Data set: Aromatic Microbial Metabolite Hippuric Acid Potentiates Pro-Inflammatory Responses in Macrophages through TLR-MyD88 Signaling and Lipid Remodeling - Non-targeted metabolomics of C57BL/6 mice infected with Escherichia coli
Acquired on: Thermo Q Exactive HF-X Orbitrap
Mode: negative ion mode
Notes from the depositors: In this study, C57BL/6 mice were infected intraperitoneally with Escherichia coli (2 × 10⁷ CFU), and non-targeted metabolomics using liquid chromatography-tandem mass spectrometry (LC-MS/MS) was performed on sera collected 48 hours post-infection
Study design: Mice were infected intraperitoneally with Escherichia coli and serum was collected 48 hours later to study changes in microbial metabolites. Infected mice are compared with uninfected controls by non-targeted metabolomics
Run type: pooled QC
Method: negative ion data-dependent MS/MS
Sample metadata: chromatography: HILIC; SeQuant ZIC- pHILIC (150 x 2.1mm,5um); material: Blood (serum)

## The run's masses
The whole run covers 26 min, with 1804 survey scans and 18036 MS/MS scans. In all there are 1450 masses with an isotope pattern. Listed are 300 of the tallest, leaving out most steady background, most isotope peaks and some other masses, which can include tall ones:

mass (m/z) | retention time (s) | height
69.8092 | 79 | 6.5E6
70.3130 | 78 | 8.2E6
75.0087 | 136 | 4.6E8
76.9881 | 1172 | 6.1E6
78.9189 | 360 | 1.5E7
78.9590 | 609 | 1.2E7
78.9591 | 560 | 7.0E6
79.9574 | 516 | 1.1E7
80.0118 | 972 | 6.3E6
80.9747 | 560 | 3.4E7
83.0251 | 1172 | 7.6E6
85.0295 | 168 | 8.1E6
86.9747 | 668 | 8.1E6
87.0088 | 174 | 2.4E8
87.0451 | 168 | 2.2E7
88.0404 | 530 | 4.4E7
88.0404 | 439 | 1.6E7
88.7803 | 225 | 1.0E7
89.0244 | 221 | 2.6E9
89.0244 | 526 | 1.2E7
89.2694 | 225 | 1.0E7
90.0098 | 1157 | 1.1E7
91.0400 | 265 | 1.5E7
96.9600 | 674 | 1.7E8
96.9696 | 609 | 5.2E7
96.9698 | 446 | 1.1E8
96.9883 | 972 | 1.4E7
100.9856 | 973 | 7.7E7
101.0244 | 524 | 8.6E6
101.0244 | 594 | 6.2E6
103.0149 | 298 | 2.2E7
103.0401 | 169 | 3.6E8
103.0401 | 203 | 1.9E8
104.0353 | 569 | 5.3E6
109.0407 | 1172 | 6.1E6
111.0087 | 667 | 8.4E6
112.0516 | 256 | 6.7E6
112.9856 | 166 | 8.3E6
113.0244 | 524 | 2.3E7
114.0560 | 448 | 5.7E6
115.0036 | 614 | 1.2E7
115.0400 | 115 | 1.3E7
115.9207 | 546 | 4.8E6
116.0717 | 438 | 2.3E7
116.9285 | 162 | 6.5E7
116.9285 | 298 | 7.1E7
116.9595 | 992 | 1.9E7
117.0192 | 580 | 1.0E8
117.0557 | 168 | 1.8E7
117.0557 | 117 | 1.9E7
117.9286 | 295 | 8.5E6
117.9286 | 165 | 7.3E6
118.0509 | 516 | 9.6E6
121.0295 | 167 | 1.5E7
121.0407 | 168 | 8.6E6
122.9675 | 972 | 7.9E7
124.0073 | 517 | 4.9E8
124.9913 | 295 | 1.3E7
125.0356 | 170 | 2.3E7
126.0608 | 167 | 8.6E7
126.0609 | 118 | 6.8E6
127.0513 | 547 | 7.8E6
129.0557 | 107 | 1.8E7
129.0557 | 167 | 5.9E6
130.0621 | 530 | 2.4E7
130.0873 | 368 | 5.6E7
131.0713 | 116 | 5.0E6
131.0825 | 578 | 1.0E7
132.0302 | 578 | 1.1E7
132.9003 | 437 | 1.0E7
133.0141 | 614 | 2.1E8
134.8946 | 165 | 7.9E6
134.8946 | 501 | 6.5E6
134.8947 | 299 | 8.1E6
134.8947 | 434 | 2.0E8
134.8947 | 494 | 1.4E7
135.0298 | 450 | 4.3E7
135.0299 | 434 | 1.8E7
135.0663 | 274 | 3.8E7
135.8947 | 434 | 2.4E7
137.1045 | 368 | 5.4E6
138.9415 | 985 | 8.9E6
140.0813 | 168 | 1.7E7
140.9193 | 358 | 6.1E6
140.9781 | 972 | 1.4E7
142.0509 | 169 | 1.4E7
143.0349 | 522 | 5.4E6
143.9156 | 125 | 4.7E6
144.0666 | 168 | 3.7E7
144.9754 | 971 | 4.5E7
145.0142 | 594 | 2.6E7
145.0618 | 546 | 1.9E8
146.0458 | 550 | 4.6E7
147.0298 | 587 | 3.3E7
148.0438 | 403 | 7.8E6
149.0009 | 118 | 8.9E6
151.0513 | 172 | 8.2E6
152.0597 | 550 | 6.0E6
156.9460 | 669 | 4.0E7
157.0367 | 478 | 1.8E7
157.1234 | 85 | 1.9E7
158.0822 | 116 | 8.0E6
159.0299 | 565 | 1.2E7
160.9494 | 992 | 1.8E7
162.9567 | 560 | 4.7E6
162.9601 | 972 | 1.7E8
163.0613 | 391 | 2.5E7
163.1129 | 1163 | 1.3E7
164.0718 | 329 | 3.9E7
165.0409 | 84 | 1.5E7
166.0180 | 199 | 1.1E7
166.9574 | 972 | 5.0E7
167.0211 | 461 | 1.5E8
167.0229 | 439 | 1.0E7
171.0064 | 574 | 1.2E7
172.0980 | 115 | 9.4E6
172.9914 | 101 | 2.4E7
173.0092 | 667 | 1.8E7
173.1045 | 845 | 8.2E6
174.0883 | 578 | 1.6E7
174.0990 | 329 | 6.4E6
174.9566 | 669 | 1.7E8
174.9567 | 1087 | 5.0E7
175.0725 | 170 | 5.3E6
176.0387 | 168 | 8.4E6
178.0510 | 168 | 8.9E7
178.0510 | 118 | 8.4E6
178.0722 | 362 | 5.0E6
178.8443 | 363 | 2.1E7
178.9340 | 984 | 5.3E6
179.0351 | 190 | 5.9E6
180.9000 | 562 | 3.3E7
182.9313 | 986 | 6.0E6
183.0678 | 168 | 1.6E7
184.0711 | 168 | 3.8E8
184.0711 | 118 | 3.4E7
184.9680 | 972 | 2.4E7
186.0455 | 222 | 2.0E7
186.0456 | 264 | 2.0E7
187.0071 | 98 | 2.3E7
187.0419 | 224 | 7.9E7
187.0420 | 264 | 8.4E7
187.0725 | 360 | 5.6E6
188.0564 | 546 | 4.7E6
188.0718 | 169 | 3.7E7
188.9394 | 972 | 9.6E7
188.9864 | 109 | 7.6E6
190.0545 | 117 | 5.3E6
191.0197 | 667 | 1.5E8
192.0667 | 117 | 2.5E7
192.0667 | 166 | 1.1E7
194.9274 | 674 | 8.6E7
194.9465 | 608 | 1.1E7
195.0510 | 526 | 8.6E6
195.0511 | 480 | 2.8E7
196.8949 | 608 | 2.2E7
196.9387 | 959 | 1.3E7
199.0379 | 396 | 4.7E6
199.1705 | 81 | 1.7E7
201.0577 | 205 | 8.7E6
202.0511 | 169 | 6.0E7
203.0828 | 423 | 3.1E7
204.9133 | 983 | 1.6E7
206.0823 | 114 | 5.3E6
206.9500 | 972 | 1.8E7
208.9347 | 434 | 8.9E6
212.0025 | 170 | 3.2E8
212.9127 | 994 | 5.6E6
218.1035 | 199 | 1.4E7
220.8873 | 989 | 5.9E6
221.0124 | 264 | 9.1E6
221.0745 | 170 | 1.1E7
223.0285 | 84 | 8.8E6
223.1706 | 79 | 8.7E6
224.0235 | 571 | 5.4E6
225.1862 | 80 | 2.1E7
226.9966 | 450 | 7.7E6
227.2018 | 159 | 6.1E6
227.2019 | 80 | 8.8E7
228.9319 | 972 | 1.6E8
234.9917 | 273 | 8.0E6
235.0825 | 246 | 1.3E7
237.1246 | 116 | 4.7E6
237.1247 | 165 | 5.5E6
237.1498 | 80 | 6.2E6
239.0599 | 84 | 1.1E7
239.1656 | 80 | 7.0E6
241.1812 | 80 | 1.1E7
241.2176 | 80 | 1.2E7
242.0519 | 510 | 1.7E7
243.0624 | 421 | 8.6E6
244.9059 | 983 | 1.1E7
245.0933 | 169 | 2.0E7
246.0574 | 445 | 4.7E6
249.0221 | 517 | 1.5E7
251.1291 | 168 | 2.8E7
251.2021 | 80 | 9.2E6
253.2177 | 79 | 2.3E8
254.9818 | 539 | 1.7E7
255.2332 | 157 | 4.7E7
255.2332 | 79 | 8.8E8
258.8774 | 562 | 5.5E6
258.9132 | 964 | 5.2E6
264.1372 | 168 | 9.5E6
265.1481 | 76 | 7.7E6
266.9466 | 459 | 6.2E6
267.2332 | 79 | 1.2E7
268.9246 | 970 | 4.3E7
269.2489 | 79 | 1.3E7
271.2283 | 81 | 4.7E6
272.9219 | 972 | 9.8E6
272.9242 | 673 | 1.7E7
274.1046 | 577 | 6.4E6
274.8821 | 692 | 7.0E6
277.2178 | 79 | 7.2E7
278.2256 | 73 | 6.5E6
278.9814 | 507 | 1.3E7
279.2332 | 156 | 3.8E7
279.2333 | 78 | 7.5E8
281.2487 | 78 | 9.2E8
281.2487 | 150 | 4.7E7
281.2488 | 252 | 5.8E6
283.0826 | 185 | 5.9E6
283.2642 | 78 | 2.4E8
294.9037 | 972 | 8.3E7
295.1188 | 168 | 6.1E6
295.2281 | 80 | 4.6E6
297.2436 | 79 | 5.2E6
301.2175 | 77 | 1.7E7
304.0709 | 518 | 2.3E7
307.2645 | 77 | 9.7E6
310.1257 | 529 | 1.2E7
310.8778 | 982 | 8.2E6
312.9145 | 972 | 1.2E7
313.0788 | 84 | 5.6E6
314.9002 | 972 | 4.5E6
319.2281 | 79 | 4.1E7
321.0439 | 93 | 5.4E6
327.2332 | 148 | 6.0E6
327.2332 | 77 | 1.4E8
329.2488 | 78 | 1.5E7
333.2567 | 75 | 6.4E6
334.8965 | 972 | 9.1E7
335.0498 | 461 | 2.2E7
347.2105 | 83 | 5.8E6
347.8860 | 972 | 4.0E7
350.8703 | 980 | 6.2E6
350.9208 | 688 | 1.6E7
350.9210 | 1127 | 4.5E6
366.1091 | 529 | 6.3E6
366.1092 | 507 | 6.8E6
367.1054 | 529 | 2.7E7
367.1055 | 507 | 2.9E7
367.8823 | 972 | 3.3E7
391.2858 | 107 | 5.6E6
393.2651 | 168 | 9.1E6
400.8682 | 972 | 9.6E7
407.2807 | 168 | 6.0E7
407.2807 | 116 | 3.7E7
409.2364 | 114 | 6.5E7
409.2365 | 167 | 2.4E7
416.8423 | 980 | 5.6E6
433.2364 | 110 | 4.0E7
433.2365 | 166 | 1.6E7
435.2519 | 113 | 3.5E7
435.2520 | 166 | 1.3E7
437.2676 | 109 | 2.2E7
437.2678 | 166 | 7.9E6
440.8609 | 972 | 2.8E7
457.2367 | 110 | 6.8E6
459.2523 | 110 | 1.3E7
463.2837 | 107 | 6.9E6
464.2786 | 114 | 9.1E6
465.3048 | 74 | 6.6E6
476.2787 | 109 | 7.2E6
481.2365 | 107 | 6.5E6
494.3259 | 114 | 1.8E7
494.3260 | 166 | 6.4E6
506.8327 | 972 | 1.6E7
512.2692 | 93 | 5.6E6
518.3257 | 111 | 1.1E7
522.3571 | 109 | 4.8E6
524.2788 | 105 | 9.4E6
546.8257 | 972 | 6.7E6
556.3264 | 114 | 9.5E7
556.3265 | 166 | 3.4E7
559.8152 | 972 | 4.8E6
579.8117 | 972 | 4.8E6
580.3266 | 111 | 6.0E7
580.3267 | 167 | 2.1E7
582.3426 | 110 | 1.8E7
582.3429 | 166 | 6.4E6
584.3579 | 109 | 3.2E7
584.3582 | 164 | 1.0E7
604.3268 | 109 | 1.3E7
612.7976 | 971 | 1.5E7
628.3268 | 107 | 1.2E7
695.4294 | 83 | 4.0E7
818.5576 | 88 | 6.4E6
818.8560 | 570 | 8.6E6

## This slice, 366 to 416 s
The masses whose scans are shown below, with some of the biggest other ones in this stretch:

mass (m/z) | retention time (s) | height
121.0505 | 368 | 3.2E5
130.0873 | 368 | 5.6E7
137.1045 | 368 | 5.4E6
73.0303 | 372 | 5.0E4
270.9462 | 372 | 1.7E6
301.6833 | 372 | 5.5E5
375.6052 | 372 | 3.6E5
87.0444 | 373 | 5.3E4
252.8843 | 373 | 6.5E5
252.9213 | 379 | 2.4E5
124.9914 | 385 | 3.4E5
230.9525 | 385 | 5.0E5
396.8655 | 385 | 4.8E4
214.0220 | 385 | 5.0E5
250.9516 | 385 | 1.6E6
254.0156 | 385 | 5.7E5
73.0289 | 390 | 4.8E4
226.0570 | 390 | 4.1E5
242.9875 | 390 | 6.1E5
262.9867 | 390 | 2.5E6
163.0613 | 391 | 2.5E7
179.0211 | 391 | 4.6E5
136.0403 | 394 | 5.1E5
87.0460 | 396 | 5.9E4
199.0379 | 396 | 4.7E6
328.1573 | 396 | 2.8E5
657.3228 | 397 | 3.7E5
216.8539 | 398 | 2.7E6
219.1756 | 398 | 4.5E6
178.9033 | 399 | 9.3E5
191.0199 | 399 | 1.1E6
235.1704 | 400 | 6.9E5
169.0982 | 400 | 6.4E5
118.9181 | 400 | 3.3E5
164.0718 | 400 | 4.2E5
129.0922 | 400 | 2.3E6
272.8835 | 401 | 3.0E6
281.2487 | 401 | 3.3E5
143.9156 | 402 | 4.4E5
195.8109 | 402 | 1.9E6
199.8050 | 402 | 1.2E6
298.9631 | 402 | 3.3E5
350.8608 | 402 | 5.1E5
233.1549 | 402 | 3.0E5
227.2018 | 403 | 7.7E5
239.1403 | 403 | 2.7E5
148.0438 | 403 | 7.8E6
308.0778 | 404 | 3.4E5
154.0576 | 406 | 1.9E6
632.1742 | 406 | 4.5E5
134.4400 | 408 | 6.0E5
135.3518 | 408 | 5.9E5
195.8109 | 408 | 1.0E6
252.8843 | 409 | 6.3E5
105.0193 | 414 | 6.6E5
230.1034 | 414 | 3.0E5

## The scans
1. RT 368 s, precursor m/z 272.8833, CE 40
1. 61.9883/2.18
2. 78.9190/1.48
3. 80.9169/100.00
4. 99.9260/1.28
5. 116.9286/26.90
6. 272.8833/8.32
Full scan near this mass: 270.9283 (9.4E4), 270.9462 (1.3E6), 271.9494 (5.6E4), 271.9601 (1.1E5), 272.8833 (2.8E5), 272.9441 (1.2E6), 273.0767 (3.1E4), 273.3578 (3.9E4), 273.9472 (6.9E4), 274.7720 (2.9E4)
Reads as inorganic or metal-containing ion. The spectrum may be mixed.

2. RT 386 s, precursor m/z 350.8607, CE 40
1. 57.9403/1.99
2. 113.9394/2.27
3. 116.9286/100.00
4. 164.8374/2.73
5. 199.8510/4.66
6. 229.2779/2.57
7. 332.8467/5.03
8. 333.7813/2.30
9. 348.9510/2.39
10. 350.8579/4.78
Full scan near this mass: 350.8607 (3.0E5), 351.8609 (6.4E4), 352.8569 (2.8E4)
Reads as inorganic or metal-containing ion. This scan alone may not settle the call.

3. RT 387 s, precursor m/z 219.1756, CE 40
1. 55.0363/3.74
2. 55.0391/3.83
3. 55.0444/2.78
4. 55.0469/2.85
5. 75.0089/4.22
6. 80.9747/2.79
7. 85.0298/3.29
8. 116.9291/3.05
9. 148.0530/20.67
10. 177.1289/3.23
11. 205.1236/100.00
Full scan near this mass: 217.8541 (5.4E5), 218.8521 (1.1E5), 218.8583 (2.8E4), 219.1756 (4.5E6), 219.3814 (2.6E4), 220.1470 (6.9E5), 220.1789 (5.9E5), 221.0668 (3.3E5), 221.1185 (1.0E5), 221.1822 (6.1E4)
Best ion formula, uncertain: C15H23O-. Some main peaks are unassigned, so the spectrum may be mixed.

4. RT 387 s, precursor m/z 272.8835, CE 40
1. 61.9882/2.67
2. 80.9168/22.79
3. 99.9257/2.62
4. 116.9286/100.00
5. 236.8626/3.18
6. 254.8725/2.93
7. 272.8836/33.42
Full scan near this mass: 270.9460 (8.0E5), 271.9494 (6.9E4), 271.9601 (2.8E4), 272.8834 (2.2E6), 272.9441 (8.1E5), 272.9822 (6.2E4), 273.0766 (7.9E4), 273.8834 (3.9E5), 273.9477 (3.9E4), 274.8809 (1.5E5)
Reads as inorganic or metal-containing ion. This scan alone may not settle the call.

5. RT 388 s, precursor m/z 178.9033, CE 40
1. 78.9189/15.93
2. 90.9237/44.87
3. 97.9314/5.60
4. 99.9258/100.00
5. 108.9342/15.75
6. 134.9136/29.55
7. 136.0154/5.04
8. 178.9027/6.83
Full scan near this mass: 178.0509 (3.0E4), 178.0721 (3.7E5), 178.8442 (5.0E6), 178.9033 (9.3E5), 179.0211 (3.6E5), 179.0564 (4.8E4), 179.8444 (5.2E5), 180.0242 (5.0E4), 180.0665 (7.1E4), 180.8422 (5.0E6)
Reads as inorganic or metal-containing ion. The spectrum may be mixed.

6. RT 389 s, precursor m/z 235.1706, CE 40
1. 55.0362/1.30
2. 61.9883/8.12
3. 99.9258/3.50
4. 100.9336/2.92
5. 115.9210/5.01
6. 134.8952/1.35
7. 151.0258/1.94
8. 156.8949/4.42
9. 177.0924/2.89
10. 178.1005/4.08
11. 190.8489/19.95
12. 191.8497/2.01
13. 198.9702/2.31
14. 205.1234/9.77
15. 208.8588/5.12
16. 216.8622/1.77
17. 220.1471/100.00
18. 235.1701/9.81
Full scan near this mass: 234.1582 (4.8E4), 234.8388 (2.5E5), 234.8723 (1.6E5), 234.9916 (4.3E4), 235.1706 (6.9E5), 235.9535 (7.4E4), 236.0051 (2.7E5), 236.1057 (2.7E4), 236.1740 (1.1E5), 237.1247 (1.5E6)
Best ion formula, uncertain: C15H23O2-. The call may need more than this one scan.
Possible structures for C15H24O2 [M-H]- (probability): 2,6-di-tert-butyl-4-methoxyphenol, COc1cc(C(C)(C)C)c(O)c(C(C)(C)C)c1, p=28% | 2,5-Di-tert-butyl-4-methoxyphenol, COc1cc(C(C)(C)C)c(O)cc1C(C)(C)C, p=21% | 3,5-ditert-butyl-4-methoxyphenol, COc1c(C(C)(C)C)cc(O)cc1C(C)(C)C, p=3% | 2,3-ditert-butyl-4-methoxyphenol, COc1ccc(O)c(C(C)(C)C)c1C(C)(C)C, p=3% | something else, p=45%
Assigned peaks: 205.1234 C13H17O2- loss of C2H6 | 220.1471 C14H20O2-• | 235.1701 C15H23O2- precursor

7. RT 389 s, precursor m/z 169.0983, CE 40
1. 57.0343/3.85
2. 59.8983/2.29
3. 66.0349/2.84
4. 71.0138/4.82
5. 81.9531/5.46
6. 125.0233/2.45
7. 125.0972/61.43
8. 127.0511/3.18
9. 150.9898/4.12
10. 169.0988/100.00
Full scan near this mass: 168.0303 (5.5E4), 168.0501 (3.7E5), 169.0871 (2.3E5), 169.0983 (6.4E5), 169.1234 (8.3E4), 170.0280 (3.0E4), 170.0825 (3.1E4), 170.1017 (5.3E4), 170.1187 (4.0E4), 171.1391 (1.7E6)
Composition C8H13N2O2-; not identified further.

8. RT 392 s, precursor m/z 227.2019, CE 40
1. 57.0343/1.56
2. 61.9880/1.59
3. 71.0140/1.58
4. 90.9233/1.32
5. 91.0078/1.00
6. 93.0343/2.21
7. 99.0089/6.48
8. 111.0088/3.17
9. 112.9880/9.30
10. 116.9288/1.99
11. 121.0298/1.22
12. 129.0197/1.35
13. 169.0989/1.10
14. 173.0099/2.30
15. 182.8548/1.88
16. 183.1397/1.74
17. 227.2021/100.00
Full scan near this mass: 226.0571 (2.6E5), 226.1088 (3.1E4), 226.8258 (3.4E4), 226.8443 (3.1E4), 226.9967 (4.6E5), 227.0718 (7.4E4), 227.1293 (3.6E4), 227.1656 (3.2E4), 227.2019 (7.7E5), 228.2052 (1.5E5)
Composition C14H27O2-; not identified further.

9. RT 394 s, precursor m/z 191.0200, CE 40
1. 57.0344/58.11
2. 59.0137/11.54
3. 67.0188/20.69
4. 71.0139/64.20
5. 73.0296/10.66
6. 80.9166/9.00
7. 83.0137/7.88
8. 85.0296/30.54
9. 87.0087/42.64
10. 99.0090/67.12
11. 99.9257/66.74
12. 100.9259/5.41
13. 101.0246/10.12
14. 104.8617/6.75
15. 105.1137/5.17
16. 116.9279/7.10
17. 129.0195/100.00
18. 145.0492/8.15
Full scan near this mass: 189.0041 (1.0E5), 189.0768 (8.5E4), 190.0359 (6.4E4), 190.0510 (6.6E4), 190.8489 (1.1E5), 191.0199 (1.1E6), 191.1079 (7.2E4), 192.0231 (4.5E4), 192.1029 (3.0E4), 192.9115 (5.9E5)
[M-H]- of C6H8O7; best candidate, uncertain: Citric acid, O=C(O)CC(O)(CC(=O)O)C(=O)O.
Possible structures for C6H8O7 [M-H]- (probability): Citric acid, O=C(O)CC(O)(CC(=O)O)C(=O)O, p=64% | Glucaro-1,4-lactone, O=C1OC(C(O)C(=O)O)C(O)C1O, p=5% | something else, p=31%
Assigned peaks: 57.0344 C3H5O- | 59.0137 C2H3O2- | 67.0188 C4H3O- | 71.0139 C3H3O2- | 73.0296 C3H5O2- | 83.0137 C4H3O2- | 85.0296 C4H5O2- | 87.0087 C3H3O3- | 99.0090 C4H3O3- loss of C2H4O4 | 101.0246 C4H5O3- loss of C2H2O4 | 129.0195 C5H5O4- loss of CH2O3

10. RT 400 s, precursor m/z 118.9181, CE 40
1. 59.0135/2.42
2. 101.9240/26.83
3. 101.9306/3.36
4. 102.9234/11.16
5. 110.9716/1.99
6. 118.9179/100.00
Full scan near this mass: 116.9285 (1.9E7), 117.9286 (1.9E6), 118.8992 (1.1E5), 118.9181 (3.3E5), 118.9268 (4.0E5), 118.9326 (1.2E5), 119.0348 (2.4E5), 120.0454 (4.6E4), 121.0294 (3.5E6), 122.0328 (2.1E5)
Reads as inorganic or metal-containing ion. The spectrum may be mixed.

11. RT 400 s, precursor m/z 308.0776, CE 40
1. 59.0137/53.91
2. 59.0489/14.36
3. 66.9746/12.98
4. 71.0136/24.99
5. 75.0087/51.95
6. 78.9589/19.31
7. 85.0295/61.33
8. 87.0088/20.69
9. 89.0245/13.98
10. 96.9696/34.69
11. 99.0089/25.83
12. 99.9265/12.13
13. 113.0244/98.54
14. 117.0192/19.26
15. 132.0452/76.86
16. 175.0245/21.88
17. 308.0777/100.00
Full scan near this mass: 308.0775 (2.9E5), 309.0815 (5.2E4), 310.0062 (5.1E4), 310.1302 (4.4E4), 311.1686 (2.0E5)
Composition C14H14NO7-; not identified further.
Assigned peaks: 59.0137 C2H3O2- | 71.0136 C3H3O2- | 75.0087 C2H3O3- | 85.0295 C4H5O2- | 87.0088 C3H3O3- | 89.0245 C3H5O3- | 99.0089 C4H3O3- | 113.0244 C5H5O3- | 117.0192 C4H5O4- | 132.0452 C8H6NO- | 175.0245 C6H7O6- | 308.0777 C14H14NO7- precursor

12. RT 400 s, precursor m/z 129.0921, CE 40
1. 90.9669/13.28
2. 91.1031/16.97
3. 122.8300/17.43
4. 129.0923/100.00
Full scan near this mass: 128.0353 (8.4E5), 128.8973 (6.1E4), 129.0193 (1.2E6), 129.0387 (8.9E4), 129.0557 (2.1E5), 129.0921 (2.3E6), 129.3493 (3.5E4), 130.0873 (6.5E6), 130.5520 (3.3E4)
Composition C7H13O2-; not identified further.

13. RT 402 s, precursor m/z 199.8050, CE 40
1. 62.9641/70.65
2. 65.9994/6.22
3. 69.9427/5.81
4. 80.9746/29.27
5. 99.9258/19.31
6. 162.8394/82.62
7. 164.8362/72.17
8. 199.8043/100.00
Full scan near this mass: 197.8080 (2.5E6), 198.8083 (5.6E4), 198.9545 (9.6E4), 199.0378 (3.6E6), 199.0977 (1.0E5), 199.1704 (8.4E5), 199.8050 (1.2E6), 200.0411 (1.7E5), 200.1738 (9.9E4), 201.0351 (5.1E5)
Reads as inorganic or metal-containing ion.

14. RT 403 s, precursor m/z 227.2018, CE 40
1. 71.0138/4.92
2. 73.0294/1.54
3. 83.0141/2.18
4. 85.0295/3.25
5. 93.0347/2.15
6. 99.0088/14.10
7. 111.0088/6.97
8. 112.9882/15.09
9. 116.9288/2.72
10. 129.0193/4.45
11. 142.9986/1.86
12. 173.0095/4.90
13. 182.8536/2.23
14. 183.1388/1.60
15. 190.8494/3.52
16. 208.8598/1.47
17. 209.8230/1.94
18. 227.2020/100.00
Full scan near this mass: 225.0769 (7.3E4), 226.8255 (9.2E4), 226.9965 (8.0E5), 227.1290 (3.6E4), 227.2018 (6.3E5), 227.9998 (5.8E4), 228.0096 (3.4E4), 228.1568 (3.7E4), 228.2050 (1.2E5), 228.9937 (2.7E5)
Ion C14H27O2-, likely [M-H]- of C14H28O2; structure open. The spectrum may be mixed.

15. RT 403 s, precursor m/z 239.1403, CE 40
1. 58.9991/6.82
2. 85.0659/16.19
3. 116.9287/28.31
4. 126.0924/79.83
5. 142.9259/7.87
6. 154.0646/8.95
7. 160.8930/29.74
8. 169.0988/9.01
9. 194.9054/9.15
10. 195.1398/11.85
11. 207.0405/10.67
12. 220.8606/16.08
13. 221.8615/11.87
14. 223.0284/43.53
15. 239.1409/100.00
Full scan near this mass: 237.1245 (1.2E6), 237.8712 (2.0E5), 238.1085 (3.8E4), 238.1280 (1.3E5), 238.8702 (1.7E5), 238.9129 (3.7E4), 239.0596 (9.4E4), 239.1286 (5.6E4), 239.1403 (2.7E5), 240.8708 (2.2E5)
Best ion formula, uncertain: C12H19N2O3-. The spectrum may be mixed.

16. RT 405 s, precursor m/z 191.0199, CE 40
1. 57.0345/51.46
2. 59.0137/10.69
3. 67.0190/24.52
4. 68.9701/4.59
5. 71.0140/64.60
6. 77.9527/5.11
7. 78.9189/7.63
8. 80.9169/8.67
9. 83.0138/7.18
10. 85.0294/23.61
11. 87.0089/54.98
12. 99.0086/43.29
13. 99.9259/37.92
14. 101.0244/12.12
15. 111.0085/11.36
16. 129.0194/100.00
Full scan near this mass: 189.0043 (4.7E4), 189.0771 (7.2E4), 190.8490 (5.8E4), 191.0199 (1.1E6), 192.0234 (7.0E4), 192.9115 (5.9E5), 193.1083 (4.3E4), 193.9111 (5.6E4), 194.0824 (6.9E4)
[M-H]- of C6H8O7; best candidate, uncertain: Citric acid, O=C(O)CC(O)(CC(=O)O)C(=O)O.
Possible structures for C6H8O7 [M-H]- (probability): Citric acid, O=C(O)CC(O)(CC(=O)O)C(=O)O, p=65% | Glucaro-1,4-lactone, O=C1OC(C(O)C(=O)O)C(O)C1O, p=5% | something else, p=30%
Assigned peaks: 57.0345 C3H5O- | 59.0137 C2H3O2- | 67.0190 C4H3O- | 71.0140 C3H3O2- | 83.0138 C4H3O2- | 85.0294 C4H5O2- | 87.0089 C3H3O3- | 99.0086 C4H3O3- loss of C2H4O4 | 101.0244 C4H5O3- loss of C2H2O4 | 111.0085 C5H3O3- loss of CH4O4 | 129.0194 C5H5O4- loss of CH2O3

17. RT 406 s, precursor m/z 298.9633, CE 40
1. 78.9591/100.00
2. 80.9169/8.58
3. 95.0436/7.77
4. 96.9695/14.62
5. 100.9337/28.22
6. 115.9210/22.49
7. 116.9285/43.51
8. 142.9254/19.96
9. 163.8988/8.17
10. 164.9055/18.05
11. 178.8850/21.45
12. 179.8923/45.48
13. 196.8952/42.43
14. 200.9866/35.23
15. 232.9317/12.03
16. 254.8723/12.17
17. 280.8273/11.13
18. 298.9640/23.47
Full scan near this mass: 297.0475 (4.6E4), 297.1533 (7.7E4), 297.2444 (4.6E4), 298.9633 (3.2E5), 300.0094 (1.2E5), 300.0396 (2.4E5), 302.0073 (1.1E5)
Reads as inorganic or metal-containing ion.

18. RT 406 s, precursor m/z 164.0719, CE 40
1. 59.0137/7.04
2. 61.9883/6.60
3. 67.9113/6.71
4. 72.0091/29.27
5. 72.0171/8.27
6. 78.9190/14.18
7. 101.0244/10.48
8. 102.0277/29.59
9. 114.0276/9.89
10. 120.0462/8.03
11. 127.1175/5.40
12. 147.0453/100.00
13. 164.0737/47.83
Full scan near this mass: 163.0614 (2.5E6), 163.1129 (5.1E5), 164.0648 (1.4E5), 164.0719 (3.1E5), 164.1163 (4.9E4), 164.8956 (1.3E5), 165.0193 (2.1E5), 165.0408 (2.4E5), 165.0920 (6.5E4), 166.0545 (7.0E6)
Tentatively Phenylalanine, NC(Cc1ccccc1)C(=O)O or a related isomer (C9H11NO2, [M-H]-).
Possible structures for C9H11NO2 [M-H]- (probability): Phenylalanine, NC(Cc1ccccc1)C(=O)O, p=43% | something else, p=57%
Assigned peaks: 59.0137 C2H3O2- | 72.0091 C2H2NO2- loss of C7H8 | 120.0462 C7H6NO- loss of C2H4O | 147.0453 C9H7O2- loss of NH3 | 164.0737 C9H10NO2- precursor

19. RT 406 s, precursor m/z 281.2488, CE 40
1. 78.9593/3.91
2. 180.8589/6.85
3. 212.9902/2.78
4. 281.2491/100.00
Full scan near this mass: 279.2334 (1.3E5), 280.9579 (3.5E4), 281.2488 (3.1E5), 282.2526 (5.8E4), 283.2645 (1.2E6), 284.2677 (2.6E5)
Composition C18H33O2-; not identified further.

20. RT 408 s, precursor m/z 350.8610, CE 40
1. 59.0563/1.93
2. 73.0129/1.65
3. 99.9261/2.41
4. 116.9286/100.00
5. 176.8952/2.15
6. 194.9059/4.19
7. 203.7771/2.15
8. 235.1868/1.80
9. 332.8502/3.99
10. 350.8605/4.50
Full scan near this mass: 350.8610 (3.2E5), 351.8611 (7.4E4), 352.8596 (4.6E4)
Reads as inorganic or metal-containing ion.

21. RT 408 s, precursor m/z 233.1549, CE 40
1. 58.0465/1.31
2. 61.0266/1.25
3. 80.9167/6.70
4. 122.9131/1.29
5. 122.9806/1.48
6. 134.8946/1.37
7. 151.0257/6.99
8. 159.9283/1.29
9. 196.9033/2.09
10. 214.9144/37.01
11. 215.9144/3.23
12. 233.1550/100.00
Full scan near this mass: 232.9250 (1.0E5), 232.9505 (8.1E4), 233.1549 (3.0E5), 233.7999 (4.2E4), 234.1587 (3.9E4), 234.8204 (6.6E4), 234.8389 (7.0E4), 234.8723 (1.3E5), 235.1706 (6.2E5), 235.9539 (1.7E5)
Best ion formula, uncertain: C15H21O2-.

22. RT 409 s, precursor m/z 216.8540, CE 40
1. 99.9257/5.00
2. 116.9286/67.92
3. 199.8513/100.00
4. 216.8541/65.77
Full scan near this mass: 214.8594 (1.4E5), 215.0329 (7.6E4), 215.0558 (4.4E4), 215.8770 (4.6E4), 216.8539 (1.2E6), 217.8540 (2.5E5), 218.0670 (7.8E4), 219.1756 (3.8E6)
Reads as inorganic or metal-containing ion.

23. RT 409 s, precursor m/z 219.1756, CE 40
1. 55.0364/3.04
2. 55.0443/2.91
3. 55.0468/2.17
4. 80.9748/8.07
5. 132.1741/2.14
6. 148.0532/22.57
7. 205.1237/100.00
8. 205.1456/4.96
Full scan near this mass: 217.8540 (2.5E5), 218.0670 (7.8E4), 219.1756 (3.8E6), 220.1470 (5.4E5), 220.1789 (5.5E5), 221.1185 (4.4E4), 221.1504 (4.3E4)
Best ion formula, uncertain: C15H23O-. Some main peaks are unassigned, so the spectrum may be mixed.

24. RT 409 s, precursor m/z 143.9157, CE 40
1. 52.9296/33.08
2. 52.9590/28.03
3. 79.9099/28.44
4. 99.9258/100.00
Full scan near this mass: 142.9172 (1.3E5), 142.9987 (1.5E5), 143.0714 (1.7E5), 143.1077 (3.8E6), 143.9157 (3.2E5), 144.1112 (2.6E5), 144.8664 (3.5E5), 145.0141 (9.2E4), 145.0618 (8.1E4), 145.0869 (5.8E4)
Reads as inorganic or metal-containing ion.

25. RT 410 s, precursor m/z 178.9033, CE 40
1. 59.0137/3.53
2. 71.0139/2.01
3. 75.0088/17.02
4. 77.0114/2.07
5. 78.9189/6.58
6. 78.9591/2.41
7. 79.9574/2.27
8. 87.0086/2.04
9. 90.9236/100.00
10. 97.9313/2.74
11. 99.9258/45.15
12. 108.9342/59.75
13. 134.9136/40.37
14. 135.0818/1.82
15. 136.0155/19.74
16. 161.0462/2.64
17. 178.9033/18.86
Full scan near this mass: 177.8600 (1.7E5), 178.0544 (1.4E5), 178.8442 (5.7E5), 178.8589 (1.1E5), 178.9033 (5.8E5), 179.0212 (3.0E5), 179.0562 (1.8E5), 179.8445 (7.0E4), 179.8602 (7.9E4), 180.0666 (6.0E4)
Reads as inorganic or metal-containing ion. The spectrum may be mixed.

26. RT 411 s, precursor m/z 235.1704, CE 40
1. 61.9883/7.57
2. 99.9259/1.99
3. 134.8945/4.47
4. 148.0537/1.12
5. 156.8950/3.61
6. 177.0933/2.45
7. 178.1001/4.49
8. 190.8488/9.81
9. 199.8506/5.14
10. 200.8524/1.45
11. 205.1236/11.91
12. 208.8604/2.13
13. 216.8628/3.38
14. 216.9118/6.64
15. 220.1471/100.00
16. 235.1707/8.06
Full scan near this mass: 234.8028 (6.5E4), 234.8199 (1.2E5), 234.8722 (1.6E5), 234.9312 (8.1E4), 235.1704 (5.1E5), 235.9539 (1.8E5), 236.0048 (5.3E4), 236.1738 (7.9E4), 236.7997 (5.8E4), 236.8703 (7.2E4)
Tentative formulas, best first: C15H23O2- 0.65. The first would be C15H24O2 as [M-H]-. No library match.

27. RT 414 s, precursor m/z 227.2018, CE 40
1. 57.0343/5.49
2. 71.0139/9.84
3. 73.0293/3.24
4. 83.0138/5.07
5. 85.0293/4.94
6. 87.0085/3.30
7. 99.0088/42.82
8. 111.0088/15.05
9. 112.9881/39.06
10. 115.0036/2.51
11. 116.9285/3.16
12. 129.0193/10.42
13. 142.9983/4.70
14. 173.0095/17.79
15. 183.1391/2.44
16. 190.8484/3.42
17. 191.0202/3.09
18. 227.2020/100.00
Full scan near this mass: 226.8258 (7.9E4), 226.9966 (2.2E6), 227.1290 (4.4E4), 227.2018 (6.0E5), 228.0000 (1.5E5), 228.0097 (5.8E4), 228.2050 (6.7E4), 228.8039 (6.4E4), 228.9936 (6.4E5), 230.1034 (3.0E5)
Ion C14H27O2-, likely [M-H]- of C14H28O2; structure open. Some main peaks are unassigned, so the spectrum may be mixed. The spectrum may be mixed.

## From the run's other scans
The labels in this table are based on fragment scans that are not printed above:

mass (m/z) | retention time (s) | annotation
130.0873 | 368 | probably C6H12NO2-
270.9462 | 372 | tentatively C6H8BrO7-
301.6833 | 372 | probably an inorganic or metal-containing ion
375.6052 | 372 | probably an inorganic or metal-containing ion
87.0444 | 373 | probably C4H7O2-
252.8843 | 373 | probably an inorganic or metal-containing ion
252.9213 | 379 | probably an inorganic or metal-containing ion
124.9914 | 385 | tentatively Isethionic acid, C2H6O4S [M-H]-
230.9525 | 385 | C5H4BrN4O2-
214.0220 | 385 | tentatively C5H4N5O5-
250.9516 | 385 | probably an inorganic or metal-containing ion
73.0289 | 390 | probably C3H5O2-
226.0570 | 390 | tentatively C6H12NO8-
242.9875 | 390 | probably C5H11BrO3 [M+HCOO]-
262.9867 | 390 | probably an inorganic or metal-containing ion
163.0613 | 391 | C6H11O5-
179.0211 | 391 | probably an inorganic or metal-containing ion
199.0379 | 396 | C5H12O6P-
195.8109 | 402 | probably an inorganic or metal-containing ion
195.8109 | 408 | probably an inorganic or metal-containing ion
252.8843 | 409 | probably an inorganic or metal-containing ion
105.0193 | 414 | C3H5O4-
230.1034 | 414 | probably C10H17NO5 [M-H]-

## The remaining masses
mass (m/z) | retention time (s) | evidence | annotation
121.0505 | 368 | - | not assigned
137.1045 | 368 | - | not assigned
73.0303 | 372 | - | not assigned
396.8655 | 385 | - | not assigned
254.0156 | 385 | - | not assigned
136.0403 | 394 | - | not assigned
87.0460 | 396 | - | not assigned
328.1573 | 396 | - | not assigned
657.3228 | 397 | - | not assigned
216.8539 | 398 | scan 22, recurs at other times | probably an inorganic or metal-containing ion (perhaps background, or a peak's tail)
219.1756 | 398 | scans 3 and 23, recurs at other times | tentatively C15H23O- (the spectrum may be mixed) (perhaps background, or a peak's tail)
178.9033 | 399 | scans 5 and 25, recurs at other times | probably an inorganic or metal-containing ion (perhaps background, or a peak's tail)
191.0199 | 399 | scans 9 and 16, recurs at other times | tentatively Citric acid, C6H8O7 [M-H]- (perhaps background, or a peak's tail)
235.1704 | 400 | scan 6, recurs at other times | tentatively C15H23O2- (perhaps background, or a peak's tail)
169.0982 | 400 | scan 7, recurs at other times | probably C8H13N2O2- (perhaps background, or a peak's tail)
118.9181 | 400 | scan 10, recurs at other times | probably an inorganic or metal-containing ion (perhaps background, or a peak's tail)
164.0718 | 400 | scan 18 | tentatively Phenylalanine or an isomer, C9H11NO2 [M-H]-
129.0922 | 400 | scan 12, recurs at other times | probably C7H13O2- (perhaps background, or a peak's tail)
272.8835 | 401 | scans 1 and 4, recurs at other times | probably an inorganic or metal-containing ion (perhaps background, or a peak's tail)
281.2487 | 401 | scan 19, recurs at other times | probably C18H33O2- (perhaps background, or a peak's tail)
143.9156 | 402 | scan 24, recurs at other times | probably an inorganic or metal-containing ion (perhaps background, or a peak's tail)
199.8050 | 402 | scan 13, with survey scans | probably an isotope peak of 197.8080
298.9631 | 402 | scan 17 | probably an inorganic or metal-containing ion
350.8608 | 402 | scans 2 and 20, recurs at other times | probably an inorganic or metal-containing ion (perhaps background, or a peak's tail)
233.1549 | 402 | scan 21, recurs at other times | tentatively C15H21O2- (perhaps background, or a peak's tail)
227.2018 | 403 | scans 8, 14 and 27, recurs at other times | probably C14H28O2 [M-H]- (the spectrum may be mixed) (perhaps background, or a peak's tail)
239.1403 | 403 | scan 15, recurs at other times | tentatively C12H19N2O3- (the spectrum may be mixed) (perhaps background, or a peak's tail)
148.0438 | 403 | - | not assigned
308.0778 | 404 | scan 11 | C14H14NO7-
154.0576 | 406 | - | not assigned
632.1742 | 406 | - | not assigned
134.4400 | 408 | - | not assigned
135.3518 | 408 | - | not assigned